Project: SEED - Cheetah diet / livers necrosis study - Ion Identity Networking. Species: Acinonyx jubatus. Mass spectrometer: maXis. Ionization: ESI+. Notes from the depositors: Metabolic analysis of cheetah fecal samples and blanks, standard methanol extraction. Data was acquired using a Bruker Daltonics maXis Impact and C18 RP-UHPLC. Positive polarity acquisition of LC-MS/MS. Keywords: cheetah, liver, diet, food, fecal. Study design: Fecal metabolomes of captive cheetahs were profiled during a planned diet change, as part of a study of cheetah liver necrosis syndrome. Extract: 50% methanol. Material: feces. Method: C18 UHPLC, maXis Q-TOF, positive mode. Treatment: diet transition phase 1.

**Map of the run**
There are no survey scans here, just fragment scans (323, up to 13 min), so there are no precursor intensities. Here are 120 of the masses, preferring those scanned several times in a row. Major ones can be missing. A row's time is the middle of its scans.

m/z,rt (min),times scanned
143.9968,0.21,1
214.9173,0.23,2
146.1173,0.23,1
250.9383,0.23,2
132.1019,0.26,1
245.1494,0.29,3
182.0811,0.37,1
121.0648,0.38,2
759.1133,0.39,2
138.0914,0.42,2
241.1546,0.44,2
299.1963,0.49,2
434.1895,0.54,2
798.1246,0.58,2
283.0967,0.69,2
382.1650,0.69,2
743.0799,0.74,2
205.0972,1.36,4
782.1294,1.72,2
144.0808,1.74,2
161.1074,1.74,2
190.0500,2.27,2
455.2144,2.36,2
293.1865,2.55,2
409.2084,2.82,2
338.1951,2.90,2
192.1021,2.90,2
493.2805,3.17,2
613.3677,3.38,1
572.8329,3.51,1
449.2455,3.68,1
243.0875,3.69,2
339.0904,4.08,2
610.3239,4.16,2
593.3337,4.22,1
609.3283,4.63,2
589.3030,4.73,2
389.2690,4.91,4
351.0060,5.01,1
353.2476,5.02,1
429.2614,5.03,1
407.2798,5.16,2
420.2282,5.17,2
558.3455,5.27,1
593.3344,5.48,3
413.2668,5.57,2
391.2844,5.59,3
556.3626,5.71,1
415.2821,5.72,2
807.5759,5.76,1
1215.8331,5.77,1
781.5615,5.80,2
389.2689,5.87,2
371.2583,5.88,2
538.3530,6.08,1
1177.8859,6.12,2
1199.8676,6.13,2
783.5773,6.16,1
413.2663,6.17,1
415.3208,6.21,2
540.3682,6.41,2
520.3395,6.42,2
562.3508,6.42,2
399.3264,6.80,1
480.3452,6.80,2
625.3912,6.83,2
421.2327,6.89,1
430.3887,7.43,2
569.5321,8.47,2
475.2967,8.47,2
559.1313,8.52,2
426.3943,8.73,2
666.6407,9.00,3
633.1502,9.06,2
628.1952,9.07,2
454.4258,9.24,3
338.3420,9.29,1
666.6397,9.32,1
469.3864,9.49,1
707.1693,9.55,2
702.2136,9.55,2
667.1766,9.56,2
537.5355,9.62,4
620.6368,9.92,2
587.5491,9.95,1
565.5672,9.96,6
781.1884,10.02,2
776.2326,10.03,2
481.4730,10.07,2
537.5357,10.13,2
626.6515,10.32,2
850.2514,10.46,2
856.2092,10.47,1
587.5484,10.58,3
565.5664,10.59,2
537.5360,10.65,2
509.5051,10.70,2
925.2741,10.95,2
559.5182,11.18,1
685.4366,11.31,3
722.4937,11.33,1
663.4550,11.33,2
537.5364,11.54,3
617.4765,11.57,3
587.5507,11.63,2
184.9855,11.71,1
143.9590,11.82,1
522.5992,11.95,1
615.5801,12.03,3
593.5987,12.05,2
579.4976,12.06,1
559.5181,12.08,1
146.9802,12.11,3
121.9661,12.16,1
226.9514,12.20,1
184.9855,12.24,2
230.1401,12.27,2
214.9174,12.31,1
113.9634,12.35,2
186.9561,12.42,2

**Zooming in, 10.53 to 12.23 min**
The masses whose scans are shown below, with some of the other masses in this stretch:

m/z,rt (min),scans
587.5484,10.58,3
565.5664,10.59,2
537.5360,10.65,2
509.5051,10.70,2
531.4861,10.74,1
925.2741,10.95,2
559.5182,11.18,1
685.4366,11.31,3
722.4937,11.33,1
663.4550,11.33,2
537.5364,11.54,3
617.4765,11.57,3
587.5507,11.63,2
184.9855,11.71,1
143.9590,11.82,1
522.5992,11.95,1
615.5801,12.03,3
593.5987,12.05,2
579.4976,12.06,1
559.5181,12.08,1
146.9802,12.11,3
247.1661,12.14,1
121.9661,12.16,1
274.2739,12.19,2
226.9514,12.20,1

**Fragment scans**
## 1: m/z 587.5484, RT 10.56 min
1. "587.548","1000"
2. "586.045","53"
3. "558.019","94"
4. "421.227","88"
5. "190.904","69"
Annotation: Composition C36H72N2NaO2+; not identified further. Another ion of the same compound would help confirm this.

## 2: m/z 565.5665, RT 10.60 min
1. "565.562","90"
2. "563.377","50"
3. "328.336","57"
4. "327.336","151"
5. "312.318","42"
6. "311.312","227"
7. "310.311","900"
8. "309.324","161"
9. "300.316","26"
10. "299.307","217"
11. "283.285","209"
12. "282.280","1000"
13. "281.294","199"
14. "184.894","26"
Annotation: [M+H]+ of C36H72N2O2; probably N-[2-(hexadecanoylamino)ethyl]octadecanamide, CCCCCCCCCCCCCCCCCC(=O)NCCNC(=O)CCCCCCCCCCCCCCC or a near isomer. Estimated probability 0.73. Likely class: Fatty Acyls.
Annotated peaks: 281.294 C18H37N2+ | 282.280 C18H36NO+ | 310.311 C20H40NO+ | 327.336 C20H43N2O+ | 565.562 C36H73N2O2+ precursor

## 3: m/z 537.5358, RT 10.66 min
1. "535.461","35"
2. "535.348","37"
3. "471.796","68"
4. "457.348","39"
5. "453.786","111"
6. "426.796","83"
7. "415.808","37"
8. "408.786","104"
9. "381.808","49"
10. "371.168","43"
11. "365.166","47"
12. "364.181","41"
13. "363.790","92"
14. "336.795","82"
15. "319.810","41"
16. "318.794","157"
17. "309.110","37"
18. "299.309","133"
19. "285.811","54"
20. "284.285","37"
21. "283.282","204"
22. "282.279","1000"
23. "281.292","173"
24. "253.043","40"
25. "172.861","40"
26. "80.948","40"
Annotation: [M+H]+ of C34H68N2O2; a weak lead is N-[2-(hexadecanoylamino)ethyl]hexadecanamide, CCCCCCCCCCCCCCCC(=O)NCCNC(=O)CCCCCCCCCCCCCCC or something close to it. Estimated probability 0.63. Likely class: Fatty Acyls.
Annotated peaks: 282.279 C18H36NO+

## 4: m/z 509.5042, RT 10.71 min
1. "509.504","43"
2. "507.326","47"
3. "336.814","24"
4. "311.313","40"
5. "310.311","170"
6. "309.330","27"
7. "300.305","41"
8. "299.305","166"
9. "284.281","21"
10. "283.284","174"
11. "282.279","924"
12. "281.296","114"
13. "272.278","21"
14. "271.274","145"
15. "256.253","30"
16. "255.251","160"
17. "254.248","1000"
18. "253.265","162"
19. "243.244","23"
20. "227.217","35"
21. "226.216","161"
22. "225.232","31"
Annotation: [M+H]+ of C32H64N2O2; a weak lead is N-[2-(tetradecanoylamino)ethyl]hexadecanamide, CCCCCCCCCCCCCCCC(=O)NCCNC(=O)CCCCCCCCCCCCC or something close to it. Estimated probability 0.50.
Annotated peaks: 226.216 C14H28NO+ | 254.248 C16H32NO+ | 271.274 C16H35N2O+ | 281.296 C18H37N2+ | 282.279 C18H36NO+ | 299.305 C18H39N2O+ | 310.311 C20H40NO+ | 509.504 C32H65N2O2+ precursor

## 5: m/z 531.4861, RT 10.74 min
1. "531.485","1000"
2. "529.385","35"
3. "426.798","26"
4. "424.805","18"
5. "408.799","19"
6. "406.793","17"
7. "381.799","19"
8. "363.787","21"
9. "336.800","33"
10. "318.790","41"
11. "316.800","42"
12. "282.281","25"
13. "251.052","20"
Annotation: Elutes with scan 4, and together they fit one molecule, C32H64N2O2, as [M+H]+ there and [M+Na]+ here. So this ion is probably C32H64N2NaO2+.

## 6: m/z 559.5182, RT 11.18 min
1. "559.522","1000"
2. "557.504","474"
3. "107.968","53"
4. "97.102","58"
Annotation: Reads as inorganic or metal-containing ion. This scan alone may not settle the call. Estimated probability 0.78.

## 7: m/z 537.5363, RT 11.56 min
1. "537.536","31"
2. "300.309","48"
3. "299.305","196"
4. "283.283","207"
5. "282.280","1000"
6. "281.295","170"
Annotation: [M+H]+ of C34H68N2O2; a weak lead is N-[2-(hexadecanoylamino)ethyl]hexadecanamide, CCCCCCCCCCCCCCCC(=O)NCCNC(=O)CCCCCCCCCCCCCCC or something close to it. Estimated probability 0.68. Likely class: Fatty Acyls.
Annotated peaks: 281.295 C18H37N2+ | 282.280 C18H36NO+ | 299.305 C18H39N2O+ | 537.536 C34H69N2O2+ precursor

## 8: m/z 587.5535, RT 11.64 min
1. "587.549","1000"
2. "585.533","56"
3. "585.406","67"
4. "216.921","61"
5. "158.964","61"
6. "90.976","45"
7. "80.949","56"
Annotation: Reads as inorganic or metal-containing ion. Estimated probability 0.80.

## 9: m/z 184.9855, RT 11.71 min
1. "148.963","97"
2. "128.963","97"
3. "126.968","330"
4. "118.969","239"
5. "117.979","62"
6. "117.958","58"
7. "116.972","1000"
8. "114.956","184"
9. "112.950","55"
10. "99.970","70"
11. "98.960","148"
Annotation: Reads as inorganic or metal-containing ion. Estimated probability 0.80.

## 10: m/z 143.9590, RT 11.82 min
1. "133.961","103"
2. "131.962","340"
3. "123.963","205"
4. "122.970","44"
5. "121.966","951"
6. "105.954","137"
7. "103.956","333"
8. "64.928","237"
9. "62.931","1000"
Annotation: Reads as inorganic or metal-containing ion. Estimated probability 0.80.

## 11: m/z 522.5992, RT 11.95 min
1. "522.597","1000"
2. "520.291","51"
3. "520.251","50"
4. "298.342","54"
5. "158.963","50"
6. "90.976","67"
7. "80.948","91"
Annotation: Reads as inorganic or metal-containing ion. Estimated probability 0.80.

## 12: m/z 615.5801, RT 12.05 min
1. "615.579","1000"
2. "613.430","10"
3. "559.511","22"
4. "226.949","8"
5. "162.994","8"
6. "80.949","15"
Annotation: Composition C38H76N2NaO2+; not identified further. Another ion of the same compound would help confirm this.

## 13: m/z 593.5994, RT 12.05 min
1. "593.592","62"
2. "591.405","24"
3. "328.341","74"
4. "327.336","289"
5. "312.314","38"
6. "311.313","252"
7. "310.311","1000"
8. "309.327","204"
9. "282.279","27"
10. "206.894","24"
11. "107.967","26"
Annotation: [M+H]+ of C38H76N2O2; probably CCCCCCCCCCCCCCCCCC(=O)NCCNC(=O)CCCCCCCCCCCCCCCCC or a near isomer. Estimated probability 0.75.
Annotated peaks: 309.327 C20H41N2+ | 310.311 C20H40NO+ | 327.336 C20H43N2O+ | 593.592 C38H77N2O2+ precursor

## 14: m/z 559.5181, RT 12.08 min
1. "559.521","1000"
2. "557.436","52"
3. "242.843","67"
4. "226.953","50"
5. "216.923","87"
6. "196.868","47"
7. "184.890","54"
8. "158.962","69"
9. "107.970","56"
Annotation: Reads as inorganic or metal-containing ion. Estimated probability 0.65.

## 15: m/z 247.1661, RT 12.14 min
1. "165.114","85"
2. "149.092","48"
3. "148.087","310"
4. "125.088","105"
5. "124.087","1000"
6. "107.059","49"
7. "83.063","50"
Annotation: Best ion formula, uncertain: C12H19N6+. Estimated probability 0.74.
Annotated peaks: 124.087 C6H10N3+ | 148.087 C8H10N3+ (loss of C4H9N3) | 165.114 C8H13N4+ (loss of C4H6N2)

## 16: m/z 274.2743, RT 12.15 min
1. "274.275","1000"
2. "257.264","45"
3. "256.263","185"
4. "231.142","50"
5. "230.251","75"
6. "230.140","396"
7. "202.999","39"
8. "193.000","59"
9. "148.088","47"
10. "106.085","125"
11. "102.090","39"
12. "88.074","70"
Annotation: Best ion formula, uncertain: C16H36NO2+.

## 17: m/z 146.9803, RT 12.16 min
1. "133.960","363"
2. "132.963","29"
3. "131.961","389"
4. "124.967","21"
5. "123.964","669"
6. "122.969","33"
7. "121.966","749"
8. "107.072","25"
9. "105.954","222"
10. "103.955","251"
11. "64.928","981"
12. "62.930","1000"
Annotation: Reads as inorganic or metal-containing ion. Estimated probability 0.80.

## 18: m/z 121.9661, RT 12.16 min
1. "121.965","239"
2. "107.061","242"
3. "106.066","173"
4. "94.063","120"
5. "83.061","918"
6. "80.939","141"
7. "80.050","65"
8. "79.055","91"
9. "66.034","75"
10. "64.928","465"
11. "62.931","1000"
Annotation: Reads as inorganic or metal-containing ion. Estimated probability 0.80.

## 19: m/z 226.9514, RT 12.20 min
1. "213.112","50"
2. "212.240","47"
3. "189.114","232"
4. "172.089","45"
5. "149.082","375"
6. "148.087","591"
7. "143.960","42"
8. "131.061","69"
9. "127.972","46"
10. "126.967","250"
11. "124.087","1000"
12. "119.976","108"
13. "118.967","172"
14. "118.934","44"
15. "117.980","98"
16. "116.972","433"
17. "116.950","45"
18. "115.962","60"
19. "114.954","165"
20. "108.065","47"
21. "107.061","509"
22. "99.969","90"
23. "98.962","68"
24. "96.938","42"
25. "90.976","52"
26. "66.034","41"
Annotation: Reads as salt cluster ion. This scan alone may not settle the call. Estimated probability 0.78.

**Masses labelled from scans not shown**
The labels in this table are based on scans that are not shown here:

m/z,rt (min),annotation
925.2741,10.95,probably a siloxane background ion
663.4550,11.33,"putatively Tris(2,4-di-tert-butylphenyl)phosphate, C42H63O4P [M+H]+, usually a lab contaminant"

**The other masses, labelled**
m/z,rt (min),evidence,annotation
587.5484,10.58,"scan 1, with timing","probably [M+Na]+ of the molecule that gives 565.5664 (likely N-[2-(hexadecanoylamino)ethyl]octadecanamide or an isomer), usually a lab contaminant"
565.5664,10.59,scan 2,"likely N-[2-(hexadecanoylamino)ethyl]octadecanamide or an isomer, C36H72N2O2 [M+H]+, usually a lab contaminant"
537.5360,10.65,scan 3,"tentatively N-[2-(hexadecanoylamino)ethyl]hexadecanamide or an isomer, C34H68N2O2 [M+H]+, usually a lab contaminant"
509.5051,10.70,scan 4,"tentatively N-[2-(tetradecanoylamino)ethyl]hexadecanamide or an isomer, C32H64N2O2 [M+H]+, usually a lab contaminant"
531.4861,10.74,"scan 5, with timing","probably [M+Na]+ of the molecule that gives 509.5051 (C32H64N2O2), usually a lab contaminant"
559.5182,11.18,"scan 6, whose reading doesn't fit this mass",unlabelled
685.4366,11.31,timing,"probably [M+Na]+ of the molecule that gives 663.4550 (putatively Tris(2,4-di-tert-butylphenyl)phosphate), usually a lab contaminant"
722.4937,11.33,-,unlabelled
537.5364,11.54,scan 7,"tentatively N-[2-(hexadecanoylamino)ethyl]hexadecanamide or an isomer, C34H68N2O2 [M+H]+, usually a lab contaminant"
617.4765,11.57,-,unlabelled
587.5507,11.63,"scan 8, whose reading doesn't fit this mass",unlabelled
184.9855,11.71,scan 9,probably an inorganic or metal-containing ion
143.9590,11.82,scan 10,probably an inorganic or metal-containing ion
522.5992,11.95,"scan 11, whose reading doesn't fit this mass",unlabelled
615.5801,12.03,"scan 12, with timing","probably [M+Na]+ of the molecule that gives 593.5987 (C38H76N2O2), usually a lab contaminant"
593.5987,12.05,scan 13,"likely CCCCCCCCCCCCCCCCCC(=O)NCCNC(=O)CCCCCCCCCCCCCCCCC or an isomer, C38H76N2O2 [M+H]+, usually a lab contaminant"
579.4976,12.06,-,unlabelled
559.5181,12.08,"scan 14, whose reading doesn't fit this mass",unlabelled
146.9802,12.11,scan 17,probably an inorganic or metal-containing ion
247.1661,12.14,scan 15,tentatively C12H19N6+
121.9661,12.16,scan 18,probably an inorganic or metal-containing ion
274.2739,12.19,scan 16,tentatively C16H36NO2+
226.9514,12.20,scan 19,probably a salt cluster ion

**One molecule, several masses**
- At 10.59 min, 2 masses probably come from one molecule, likely N-[2-(hexadecanoylamino)ethyl]octadecanamide or an isomer (C36H72N2O2), usually a lab contaminant: 565.5664 [M+H]+ and 587.5484 [M+Na]+.
- At 10.70 min, 2 masses probably come from one molecule, tentatively N-[2-(tetradecanoylamino)ethyl]hexadecanamide or an isomer (C32H64N2O2), usually a lab contaminant: 509.5051 [M+H]+ and 531.4861 [M+Na]+.
- At 11.33 min, 2 masses probably come from one molecule, putatively Tris(2,4-di-tert-butylphenyl)phosphate (C42H63O4P), usually a lab contaminant: 663.4550 [M+H]+ and 685.4366 [M+Na]+.
- At 12.05 min, 2 masses probably come from one molecule, likely CCCCCCCCCCCCCCCCCC(=O)NCCNC(=O)CCCCCCCCCCCCCCCCC or an isomer (C38H76N2O2), usually a lab contaminant: 593.5987 [M+H]+ and 615.5801 [M+Na]+.